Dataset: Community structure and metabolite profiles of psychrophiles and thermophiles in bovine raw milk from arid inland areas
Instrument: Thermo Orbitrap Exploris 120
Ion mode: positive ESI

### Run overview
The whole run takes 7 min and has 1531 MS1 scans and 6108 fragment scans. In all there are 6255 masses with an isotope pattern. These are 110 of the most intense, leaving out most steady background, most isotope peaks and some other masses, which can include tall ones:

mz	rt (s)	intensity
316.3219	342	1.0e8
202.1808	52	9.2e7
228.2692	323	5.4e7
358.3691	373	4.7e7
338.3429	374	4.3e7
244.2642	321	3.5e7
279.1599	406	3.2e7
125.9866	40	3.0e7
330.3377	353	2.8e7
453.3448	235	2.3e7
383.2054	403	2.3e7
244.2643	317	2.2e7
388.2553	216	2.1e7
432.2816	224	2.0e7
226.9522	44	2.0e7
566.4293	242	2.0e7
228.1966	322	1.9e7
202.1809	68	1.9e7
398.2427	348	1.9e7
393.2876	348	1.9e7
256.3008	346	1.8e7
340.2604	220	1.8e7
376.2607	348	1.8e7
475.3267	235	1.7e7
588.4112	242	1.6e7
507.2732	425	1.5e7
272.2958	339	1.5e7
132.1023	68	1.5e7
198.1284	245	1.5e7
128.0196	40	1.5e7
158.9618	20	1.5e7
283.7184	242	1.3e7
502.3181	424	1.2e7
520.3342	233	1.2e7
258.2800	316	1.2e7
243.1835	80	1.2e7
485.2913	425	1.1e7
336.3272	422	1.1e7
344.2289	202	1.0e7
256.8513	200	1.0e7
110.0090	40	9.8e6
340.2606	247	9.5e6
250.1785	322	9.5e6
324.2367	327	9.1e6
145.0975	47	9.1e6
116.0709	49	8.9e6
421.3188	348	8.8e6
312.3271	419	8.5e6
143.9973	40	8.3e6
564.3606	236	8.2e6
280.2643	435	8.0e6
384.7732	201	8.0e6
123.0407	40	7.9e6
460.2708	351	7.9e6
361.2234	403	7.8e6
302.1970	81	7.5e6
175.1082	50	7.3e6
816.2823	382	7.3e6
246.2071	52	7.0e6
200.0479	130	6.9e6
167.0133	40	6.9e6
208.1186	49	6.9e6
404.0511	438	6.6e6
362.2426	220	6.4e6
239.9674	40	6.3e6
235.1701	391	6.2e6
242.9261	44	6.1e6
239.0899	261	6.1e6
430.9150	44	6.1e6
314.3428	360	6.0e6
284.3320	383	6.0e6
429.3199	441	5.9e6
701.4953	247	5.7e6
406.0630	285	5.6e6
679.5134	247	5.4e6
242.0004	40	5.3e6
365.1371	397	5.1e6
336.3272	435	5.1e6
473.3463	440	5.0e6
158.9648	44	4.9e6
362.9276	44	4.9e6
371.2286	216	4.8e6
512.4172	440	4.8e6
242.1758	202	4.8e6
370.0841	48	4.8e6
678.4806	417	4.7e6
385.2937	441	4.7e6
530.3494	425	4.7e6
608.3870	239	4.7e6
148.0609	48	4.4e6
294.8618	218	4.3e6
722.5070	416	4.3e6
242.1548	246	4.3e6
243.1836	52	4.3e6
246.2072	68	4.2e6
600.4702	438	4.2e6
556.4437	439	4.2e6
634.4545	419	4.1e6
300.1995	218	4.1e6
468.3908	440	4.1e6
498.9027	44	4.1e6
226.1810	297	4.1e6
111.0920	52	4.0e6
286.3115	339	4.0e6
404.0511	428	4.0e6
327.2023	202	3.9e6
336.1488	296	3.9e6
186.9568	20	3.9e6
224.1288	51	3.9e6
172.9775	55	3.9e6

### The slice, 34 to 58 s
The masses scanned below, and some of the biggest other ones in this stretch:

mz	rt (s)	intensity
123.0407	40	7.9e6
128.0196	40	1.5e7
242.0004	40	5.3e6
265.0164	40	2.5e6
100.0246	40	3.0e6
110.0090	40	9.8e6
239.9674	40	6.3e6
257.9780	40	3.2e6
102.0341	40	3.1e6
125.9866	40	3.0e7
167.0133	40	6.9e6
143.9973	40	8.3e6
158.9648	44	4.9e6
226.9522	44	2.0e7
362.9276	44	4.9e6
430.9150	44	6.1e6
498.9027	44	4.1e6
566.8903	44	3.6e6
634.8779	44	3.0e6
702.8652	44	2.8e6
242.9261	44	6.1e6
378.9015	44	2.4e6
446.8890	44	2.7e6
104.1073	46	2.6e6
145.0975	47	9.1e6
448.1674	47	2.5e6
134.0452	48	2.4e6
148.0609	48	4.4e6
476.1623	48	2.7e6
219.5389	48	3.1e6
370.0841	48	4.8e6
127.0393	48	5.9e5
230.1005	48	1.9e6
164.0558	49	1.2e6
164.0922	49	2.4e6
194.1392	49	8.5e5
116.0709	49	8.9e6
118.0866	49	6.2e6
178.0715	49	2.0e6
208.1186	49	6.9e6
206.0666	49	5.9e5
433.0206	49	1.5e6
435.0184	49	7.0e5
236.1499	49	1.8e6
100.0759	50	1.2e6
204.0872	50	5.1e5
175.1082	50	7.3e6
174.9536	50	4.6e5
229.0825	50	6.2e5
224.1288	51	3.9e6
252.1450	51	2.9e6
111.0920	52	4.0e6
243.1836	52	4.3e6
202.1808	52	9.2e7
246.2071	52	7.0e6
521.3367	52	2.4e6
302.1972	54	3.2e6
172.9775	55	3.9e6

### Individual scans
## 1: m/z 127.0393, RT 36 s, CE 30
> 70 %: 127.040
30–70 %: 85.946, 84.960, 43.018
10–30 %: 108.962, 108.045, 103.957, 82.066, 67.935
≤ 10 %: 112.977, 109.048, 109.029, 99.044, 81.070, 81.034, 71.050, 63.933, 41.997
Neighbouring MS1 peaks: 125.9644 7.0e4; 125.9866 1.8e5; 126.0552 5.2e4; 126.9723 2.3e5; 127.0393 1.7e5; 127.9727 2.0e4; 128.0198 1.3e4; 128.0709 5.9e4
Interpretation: The ion is C6H7O3+. The spectrum may be mixed.

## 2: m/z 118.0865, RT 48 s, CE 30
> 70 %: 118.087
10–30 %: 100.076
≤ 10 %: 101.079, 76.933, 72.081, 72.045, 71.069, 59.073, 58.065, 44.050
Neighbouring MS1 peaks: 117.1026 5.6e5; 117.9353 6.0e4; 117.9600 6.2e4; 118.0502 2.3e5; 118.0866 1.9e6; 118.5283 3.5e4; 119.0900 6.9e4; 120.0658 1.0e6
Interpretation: The ion is C5H12NO2+.
Peaks:
  118.087 = C5H12NO2+ (precursor)
  100.076 = C5H10NO+ loss of H2O
  72.081 = C4H10N+ loss of CH2O2
  72.045 = C3H6NO+ loss of C2H6O
  58.065 = C3H8N+ loss of C2H4O2
  44.050 = C2H6N+ loss of C3H6O2

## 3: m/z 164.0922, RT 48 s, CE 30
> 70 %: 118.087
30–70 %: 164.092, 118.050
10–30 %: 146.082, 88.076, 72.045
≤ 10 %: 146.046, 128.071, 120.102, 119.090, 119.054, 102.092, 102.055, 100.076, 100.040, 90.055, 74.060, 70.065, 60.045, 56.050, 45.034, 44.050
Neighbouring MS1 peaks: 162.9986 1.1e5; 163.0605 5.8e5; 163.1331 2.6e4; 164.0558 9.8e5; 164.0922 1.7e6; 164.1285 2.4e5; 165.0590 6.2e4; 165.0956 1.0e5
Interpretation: Likely formula C6H13NO4 ([M+H]+, ion C6H14NO4+). Class: Carboxylic acids and derivatives.
Peaks:
  164.092 = C6H14NO4+ (precursor)
  146.082 = C6H12NO3+ loss of H2O
  118.087 = C5H12NO2+ loss of CH2O2
  118.050 = C4H8NO3+ loss of C2H6O
  100.076 = C5H10NO+ loss of CH2O2 + H2O
  100.040 = C4H6NO2+
  90.055 = C3H8NO2+ loss of C3H6O2
  88.076 = C4H10NO+ loss of C2H4O3
  74.060 = C3H8NO+ loss of C3H6O3
  72.045 = C3H6NO+ loss of C3H8O3
  56.050 = C3H6N+
  44.050 = C2H6N+
Possible structures for C6H13NO4 [M+H]+ (probability):
  3-hydroxy-2-(3-hydroxypropylamino)propanoic acid, O=C(O)C(CO)NCCCO, p=48%
  Bicine, O=C(O)CN(CCO)CCO, p=14%
  4-hydroxy-2-(2-hydroxyethylamino)butanoic acid, O=C(O)C(CCO)NCCO, p=11%
  CC(CO)NC(CO)C(=O)O, p=6%
  2-Amino-4-ethoxy-3-hydroxybutanoic acid, CCOCC(O)C(N)C(=O)O, p=4%
  none of these, p=17%

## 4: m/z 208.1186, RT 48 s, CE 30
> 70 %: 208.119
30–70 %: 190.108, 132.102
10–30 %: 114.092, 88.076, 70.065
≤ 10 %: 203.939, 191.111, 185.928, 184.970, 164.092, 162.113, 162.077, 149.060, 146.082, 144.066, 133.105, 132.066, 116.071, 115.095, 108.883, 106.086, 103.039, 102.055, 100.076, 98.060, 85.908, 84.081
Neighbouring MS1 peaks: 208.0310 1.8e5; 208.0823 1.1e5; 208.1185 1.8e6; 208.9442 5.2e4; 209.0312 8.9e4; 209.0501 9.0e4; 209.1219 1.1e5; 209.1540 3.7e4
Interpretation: Likely formula C8H17NO5 ([M+H]+, ion C8H18NO5+).
Peaks:
  208.119 = C8H18NO5+ (precursor)
  190.108 = C8H16NO4+ loss of H2O
  162.077 = C6H12NO4+ loss of C2H6O
  146.082 = C6H12NO3+ loss of C2H6O2
  132.102 = C6H14NO2+ loss of C2H4O3
  116.071 = C5H10NO2+ loss of C3H8O3
  114.092 = C6H12NO+ loss of C2H6O4
  103.039 = C4H7O3+
  100.076 = C5H10NO+
  88.076 = C4H10NO+
  70.065 = C4H8N+
Possible structures for C8H17NO5 [M+H]+ (probability):
  O=C(O)COCCN(CCO)CCO (in silico), p=19%
  2-[bis(2-hydroxyethyl)amino]ethyl 2-hydroxyacetate, O=C(CO)OCCN(CCO)CCO, p=4%
  none of these, p=77%

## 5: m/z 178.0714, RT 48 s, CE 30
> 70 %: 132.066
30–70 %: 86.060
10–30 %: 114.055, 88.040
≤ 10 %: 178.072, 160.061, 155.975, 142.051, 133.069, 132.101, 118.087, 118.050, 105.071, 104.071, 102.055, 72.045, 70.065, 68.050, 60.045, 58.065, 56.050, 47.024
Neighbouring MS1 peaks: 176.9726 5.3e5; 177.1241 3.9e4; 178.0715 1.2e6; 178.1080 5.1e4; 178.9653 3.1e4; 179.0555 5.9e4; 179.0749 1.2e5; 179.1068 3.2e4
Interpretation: Likely formula C6H11NO5 ([M+H]+, ion C6H12NO5+). Class: Carboxylic acids and derivatives.
Peaks:
  178.072 = C6H12NO5+ (precursor)
  132.066 = C5H10NO3+ loss of CH2O2
  118.050 = C4H8NO3+ loss of C2H4O2
  114.055 = C5H8NO2+ loss of CH2O2 + H2O
  104.071 = C4H10NO2+ loss of C2H2O3
  88.040 = C3H6NO2+ loss of C3H6O3
  86.060 = C4H8NO+ loss of C2H4O4
  58.065 = C3H8N+
Possible structures for C6H11NO5 [M+H]+ (probability):
  2-(carboxymethylamino)-3-hydroxybutanoic acid, CC(O)C(NCC(=O)O)C(=O)O, p=35%
  CNC(CC(O)C(=O)O)C(=O)O (in silico), p=6%
  none of these, p=59%

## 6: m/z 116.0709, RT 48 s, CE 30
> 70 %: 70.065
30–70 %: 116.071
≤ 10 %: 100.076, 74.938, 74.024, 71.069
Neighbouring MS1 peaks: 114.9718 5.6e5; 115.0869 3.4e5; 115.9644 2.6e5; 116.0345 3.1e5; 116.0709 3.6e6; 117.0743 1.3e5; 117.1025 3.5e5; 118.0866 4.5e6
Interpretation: [M+H]+ of C5H9NO2, probably Proline, O=C(O)C1CCCN1. Class: Carboxylic acids and derivatives.
Peaks:
  116.071 = C5H10NO2+ (precursor)
  70.065 = C4H8N+ pyrrolinium (proline/pyrrolidine immonium)
Possible structures for C5H9NO2 [M+H]+ (probability):
  Proline, O=C(O)C1CCCN1, p=78%
  none of these, p=22%

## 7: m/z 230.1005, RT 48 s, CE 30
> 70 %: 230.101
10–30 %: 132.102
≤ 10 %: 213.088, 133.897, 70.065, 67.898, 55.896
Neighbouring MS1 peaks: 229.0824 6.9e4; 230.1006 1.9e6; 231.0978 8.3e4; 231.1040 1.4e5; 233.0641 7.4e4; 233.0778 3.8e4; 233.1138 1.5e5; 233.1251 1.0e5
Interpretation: Elutes with scan 4, and the two masses fit one molecule, C8H17NO5, as [M+H]+ there and [M+Na]+ here. The ion is then C8H17NNaO5+.
Peaks:
  230.101 = C8H17NNaO5+ (precursor)
  132.102 = C6H14NO2+ loss of C2H3NaO3
  70.065 = C4H8N+

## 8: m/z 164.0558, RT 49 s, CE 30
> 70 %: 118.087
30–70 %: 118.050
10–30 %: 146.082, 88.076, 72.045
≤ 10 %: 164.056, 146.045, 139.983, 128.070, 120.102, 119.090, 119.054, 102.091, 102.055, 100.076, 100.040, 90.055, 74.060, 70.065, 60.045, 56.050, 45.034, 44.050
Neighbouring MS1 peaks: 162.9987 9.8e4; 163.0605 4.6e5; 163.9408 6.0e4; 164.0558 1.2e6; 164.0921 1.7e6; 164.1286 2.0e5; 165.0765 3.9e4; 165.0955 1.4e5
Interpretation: Likely formula C5H9NO5 ([M+H]+, ion C5H10NO5+). Some main peaks are unassigned, so the spectrum may be mixed. The spectrum may be mixed.

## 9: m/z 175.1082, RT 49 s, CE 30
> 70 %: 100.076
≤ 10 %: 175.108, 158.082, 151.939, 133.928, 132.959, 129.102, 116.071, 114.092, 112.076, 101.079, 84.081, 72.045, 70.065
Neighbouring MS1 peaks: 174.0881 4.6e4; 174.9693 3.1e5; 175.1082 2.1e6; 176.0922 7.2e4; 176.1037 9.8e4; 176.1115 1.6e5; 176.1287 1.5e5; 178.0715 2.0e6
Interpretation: Likely formula C7H14N2O3 ([M+H]+, ion C7H15N2O3+). Class: Carboxylic acids and derivatives.
Peaks:
  175.108 = C7H15N2O3+ (precursor)
  112.076 = C6H10NO+ loss of CH5NO2
  100.076 = C5H10NO+ loss of C2H5NO2
  72.045 = C3H6NO+
Possible structures for C7H14N2O3 [M+H]+ (probability):
  2-(3-acetamidopropylamino)acetic acid, CC(=O)NCCCNCC(=O)O, p=37%
  none of these, p=63%

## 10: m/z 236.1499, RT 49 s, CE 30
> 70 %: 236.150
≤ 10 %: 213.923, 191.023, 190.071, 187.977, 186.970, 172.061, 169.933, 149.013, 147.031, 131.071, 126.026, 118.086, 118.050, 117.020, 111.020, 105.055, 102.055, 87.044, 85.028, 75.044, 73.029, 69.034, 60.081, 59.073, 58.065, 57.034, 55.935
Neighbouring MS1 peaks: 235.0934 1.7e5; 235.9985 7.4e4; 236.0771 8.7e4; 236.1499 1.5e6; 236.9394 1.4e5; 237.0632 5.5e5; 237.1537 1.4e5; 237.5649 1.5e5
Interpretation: Best ion formula, uncertain: C10H22NO5+. The call may need more than this one scan.
Peaks:
  236.150 = C10H22NO5+ (precursor)
  131.071 = C6H11O3+
  118.086 = C5H12NO2+
  118.050 = C4H8NO3+
  105.055 = C4H9O3+
  102.055 = C4H8NO2+
  87.044 = C4H7O2+
  85.028 = C4H5O2+
  75.044 = C3H7O2+
  73.029 = C3H5O2+
  69.034 = C4H5O+
  60.081 = C3H10N+
  58.065 = C3H8N+
  57.034 = C3H5O+
Possible structures for C10H21NO5 [M+H]+ (probability):
  C[N+](C)(C)C(CCOCC(O)CO)C(=O)[O-], p=53%
  none of these, p=47%

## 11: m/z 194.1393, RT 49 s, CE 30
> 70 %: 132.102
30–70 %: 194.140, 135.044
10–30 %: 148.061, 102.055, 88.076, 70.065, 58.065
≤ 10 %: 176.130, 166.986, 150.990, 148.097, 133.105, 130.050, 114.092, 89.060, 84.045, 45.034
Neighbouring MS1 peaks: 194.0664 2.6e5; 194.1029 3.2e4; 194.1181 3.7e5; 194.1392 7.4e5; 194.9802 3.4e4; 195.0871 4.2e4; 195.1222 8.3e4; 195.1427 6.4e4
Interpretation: Likely formula C8H19NO4 ([M+H]+, ion C8H20NO4+).
Peaks:
  194.140 = C8H20NO4+ (precursor)
  176.130 = C8H18NO3+ loss of H2O
  132.102 = C6H14NO2+ loss of C2H6O2
  114.092 = C6H12NO+
  102.055 = C4H8NO2+
  88.076 = C4H10NO+
  84.045 = C4H6NO+
  70.065 = C4H8N+
  58.065 = C3H8N+
Possible structures for C8H19NO4 [M+H]+ (probability):
  2-[2-(2-hydroxyethoxy)ethyl-(2-hydroxyethyl)amino]ethanol, OCCOCCN(CCO)CCO, p=16%
  2-[2-[2-(2-hydroxyethoxy)ethylamino]ethoxy]ethanol, OCCOCCNCCOCCO, p=8%
  none of these, p=76%

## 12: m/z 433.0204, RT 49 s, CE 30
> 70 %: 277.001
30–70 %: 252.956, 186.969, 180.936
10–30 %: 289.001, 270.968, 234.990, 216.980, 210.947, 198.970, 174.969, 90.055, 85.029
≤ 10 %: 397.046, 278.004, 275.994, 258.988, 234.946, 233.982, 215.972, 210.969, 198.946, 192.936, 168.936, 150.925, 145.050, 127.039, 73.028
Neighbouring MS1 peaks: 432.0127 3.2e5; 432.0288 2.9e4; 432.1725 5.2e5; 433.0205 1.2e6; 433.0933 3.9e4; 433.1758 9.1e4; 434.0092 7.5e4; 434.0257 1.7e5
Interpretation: Neutral losses: C6H10O5 to 270.968, C6H12O6 to 252.956. Low-mass fragments fit 127.039 C6H7O3+, 90.055 C3H8NO2+, 85.029 C4H5O2+.

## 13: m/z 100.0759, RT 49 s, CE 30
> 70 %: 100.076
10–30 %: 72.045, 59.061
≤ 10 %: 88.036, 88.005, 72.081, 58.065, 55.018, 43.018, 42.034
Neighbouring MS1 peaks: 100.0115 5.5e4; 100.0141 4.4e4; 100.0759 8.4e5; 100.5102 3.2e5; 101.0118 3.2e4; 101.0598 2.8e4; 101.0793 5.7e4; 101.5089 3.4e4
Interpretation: Elutes with scan 9, whose fragments include this mass, so it may be a piece broken off in the ion source. From this scan alone: The ion is C5H10NO+.
Peaks:
  100.076 = C5H10NO+ (precursor)
  72.081 = C4H10N+ loss of CO
  72.045 = C3H6NO+ loss of C2H4
  58.065 = C3H8N+ loss of C2H2O
  55.018 = C3H3O+ loss of C2H7N
  43.018 = C2H3O+ loss of C3H7N
  42.034 = C2H4N+ loss of C3H6O
Possible structures (probability):
  1-(azetidin-1-yl)ethanone, CC(=O)N1CCC1 as [M+H]+, p=13%
  Butyl isocyanate, CCCCN=C=O as [M+H]+, p=11%
  N-(3-hydroxypropyl)acetamide, CC(=O)NCCCO as [M+H-H2O]+, p=3%
  none of these, p=73%

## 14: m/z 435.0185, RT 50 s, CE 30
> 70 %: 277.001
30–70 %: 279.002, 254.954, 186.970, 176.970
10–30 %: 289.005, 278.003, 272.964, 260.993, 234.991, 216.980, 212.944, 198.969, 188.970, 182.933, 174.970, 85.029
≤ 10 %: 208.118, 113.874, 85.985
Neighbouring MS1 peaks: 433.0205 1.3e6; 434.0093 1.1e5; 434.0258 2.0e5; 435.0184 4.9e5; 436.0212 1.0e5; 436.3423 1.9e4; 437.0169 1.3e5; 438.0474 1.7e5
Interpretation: Reads as inorganic or metal-containing ion.

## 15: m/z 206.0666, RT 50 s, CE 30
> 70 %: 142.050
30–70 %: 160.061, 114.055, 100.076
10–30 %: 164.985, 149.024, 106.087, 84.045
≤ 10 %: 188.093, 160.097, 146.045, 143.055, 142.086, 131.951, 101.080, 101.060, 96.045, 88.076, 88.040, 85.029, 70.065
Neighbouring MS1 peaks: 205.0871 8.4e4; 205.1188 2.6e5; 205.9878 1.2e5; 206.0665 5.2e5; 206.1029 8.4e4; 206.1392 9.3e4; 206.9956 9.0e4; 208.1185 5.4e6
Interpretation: Likely formula C7H11NO6 ([M+H]+, ion C7H12NO6+). Class: Carboxylic acids and derivatives.
Peaks:
  160.061 = C6H10NO4+ loss of CH2O2
  146.045 = C5H8NO4+ loss of C2H4O2
  142.050 = C6H8NO3+ loss of CH2O2 + H2O
  114.055 = C5H8NO2+ loss of C2H4O4
  106.087 = C4H12NO2+ loss of C3O4
  101.060 = C5H9O2+
  100.076 = C5H10NO+
  96.045 = C5H6NO+
  88.076 = C4H10NO+
  88.040 = C3H6NO2+
  85.029 = C4H5O2+
  84.045 = C4H6NO+
  70.065 = C4H8N+
Possible structures for C7H11NO6 [M+H]+ (probability):
  2-(carboxymethylamino)pentanedioic acid, O=C(O)CCC(NCC(=O)O)C(=O)O, p=55%
  none of these, p=45%

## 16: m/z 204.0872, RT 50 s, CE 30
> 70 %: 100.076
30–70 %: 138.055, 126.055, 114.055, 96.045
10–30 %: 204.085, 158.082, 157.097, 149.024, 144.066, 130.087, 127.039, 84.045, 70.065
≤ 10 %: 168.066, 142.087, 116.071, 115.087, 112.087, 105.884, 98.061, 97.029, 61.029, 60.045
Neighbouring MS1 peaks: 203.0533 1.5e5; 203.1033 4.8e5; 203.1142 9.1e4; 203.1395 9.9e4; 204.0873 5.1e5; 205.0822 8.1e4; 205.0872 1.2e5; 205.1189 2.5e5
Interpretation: [M+H-H2O]+ of C8H15NO6; probably N-acetylglucosamine, CC(=O)NC1C(O)OC(CO)C(O)C1O or a near isomer. Class: Organooxygen compounds.
Peaks:
  204.085 = C8H14NO5+ (precursor)
  168.066 = C8H10NO3+ loss of 2 H2O
  158.082 = C7H12NO3+ loss of CH2O2
  144.066 = C6H10NO3+ loss of C2H4O2
  142.087 = C7H12NO2+ loss of CH2O3
  138.055 = C7H8NO2+
  130.087 = C6H12NO2+ loss of C2H2O3
  127.039 = C6H7O3+ loss of C2H7NO2
  126.055 = C6H8NO2+ loss of C2H6O3
  116.071 = C5H10NO2+ loss of C3H4O3
  114.055 = C5H8NO2+ loss of C3H6O3
  100.076 = C5H10NO+
  98.061 = C5H8NO+
  97.029 = C5H5O2+
  96.045 = C5H6NO+
  84.045 = C4H6NO+
  70.065 = C4H8N+
  61.029 = C2H5O2+
  60.045 = C2H6NO+
Possible structures (probability):
  N-acetylglucosamine, CC(=O)NC1C(O)OC(CO)C(O)C1O as [M+H-H2O]+, p=48%
  CC(=O)NC1C2OCC(O2)C(O)C1O as [M+H]+, p=6%
  CC1=NC2C(O1)OC(CO)C(O)C2O as [M+H]+, p=6%
  none of these, p=40%

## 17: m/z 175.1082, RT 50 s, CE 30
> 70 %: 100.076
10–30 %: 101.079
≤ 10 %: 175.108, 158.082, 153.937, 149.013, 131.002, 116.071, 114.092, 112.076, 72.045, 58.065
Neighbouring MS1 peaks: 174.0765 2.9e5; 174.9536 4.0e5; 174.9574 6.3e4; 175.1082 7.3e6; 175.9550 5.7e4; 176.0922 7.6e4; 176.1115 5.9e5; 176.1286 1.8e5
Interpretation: Likely formula C7H14N2O3 ([M+H]+, ion C7H15N2O3+). Class: Carboxylic acids and derivatives.
Peaks:
  175.108 = C7H15N2O3+ (precursor)
  100.076 = C5H10NO+ loss of C2H5NO2
  72.045 = C3H6NO+
Possible structures for C7H14N2O3 [M+H]+ (probability):
  2-(3-acetamidopropylamino)acetic acid, CC(=O)NCCCNCC(=O)O, p=37%
  none of these, p=63%

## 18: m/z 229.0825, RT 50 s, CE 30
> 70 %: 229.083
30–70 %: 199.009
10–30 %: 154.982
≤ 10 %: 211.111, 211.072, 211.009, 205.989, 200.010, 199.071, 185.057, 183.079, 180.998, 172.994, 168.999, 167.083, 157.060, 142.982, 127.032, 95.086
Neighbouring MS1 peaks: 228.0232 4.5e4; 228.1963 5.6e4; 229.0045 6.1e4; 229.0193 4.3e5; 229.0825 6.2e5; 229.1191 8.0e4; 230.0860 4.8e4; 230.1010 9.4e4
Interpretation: Neutral losses: H2O to 211.072, CH2O to 199.071. Low-mass fragments fit 95.086 C7H11+.

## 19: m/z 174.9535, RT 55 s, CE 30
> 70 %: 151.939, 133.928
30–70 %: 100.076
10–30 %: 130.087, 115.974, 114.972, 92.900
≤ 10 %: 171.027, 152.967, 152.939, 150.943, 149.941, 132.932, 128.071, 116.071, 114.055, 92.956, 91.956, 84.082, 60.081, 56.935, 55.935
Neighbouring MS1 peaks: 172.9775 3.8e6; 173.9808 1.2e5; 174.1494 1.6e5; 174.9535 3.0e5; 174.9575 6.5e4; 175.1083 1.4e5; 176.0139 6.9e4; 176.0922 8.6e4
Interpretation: Reads as inorganic or metal-containing ion. This scan alone may not settle the call. The spectrum may be mixed.

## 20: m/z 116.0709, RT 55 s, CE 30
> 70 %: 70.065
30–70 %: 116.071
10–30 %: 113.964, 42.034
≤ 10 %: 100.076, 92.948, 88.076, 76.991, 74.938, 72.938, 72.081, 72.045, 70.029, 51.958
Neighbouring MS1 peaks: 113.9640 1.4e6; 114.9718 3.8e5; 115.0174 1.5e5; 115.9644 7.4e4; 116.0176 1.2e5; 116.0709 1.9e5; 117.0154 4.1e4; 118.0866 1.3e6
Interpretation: [M+H]+ of C5H9NO2, probably Proline, O=C(O)C1CCCN1. Class: Carboxylic acids and derivatives. The spectrum may be mixed.
Peaks:
  116.071 = C5H10NO2+ (precursor)
  88.076 = C4H10NO+ loss of CO
  70.065 = C4H8N+ pyrrolinium (proline/pyrrolidine immonium)
  42.034 = C2H4N+ loss of C3H6O2
Possible structures for C5H9NO2 [M+H]+ (probability):
  Proline, O=C(O)C1CCCN1, p=78%
  none of these, p=22%

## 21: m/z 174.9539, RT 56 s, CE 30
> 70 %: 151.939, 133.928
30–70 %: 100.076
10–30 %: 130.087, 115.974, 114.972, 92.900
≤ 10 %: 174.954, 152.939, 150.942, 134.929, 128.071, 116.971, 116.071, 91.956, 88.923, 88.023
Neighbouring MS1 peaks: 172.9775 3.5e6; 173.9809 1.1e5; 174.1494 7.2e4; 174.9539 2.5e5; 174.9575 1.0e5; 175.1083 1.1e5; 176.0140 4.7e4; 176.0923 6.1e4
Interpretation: Reads as inorganic or metal-containing ion. The spectrum may be mixed.

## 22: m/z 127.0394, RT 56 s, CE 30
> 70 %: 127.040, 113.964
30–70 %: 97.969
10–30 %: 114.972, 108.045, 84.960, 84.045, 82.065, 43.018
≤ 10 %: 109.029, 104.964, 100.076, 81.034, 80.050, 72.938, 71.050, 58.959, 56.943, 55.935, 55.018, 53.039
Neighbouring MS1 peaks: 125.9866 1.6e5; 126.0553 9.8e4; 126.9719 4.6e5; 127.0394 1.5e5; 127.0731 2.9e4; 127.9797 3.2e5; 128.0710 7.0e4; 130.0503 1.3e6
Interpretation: Comes out with scan 16, which has this ion among its fragments, so it may be a piece broken off in the ion source. From this scan alone: The ion is C6H7O3+. This scan alone may not settle the call. Some main peaks are unassigned, so the spectrum may be mixed. The spectrum may be mixed.

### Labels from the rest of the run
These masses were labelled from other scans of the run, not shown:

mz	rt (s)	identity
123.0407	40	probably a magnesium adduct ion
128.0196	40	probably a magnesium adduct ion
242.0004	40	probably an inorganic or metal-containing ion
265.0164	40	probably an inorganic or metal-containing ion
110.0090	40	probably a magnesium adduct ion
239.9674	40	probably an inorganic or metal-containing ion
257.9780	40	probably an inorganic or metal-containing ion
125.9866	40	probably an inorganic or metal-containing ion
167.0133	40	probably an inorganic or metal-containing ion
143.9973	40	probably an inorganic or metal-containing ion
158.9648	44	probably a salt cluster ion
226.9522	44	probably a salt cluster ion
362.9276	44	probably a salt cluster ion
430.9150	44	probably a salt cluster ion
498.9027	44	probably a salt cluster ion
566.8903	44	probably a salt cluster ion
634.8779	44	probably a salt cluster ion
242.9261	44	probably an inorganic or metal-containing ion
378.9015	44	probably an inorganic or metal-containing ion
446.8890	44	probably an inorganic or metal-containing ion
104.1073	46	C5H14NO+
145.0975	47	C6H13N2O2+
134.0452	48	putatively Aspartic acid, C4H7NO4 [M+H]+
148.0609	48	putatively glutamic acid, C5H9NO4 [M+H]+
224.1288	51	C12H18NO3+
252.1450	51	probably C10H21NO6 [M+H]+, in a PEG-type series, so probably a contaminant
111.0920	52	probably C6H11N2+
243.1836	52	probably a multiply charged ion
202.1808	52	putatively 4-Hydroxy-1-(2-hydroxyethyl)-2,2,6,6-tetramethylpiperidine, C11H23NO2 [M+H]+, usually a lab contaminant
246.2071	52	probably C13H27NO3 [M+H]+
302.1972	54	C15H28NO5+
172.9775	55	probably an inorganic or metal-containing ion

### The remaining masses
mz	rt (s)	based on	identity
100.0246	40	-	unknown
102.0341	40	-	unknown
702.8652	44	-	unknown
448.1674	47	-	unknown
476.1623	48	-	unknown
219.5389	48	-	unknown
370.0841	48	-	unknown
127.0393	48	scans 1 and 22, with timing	C6H7O3+, probably an in-source fragment of the molecule that gives 204.0872 (likely N-acetylglucosamine or an isomer)
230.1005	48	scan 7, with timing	probably [M+Na]+ of the molecule that gives 208.1186 (C8H17NO5), in a PEG-type series, so probably a contaminant
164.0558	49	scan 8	probably C5H9NO5 [M+H]+ (the spectrum may be mixed)
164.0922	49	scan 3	probably C6H13NO4 [M+H]+, in a PEG-type series, so probably a contaminant
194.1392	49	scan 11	probably C8H19NO4 [M+H]+, in a PEG-type series, so probably a contaminant
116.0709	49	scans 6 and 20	likely Proline, C5H9NO2 [M+H]+
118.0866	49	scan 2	C5H12NO2+
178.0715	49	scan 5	probably C6H11NO5 [M+H]+
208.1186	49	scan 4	probably C8H17NO5 [M+H]+, in a PEG-type series, so probably a contaminant
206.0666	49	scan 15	probably C7H11NO6 [M+H]+
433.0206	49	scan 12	unknown
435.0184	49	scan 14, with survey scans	probably an isotope peak of 433.0206
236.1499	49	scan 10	tentatively C10H22NO5+
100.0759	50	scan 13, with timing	C5H10NO+, probably an in-source fragment of the molecule that gives 175.1082 (C7H14N2O3)
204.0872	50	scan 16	likely N-acetylglucosamine or an isomer, C8H15NO6 [M+H-H2O]+
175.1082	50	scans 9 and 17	probably C7H14N2O3 [M+H]+
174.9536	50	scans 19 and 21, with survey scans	probably an isotope peak of 172.9569
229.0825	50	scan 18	unknown
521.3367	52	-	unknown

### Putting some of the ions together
- At 49 s, 2 masses probably come from one molecule, C8H17NO5, in a PEG-type series, so probably a contaminant: 208.1186 [M+H]+ and 230.1005 [M+Na]+.
- At 50 s, 2 masses probably come from one molecule, likely N-acetylglucosamine or an isomer (C8H15NO6): 204.0872 [M+H-H2O]+ and 127.0393 fragment.
- At 50 s, 2 masses probably come from one molecule, C7H14N2O3: 175.1082 [M+H]+ and 100.0759 fragment.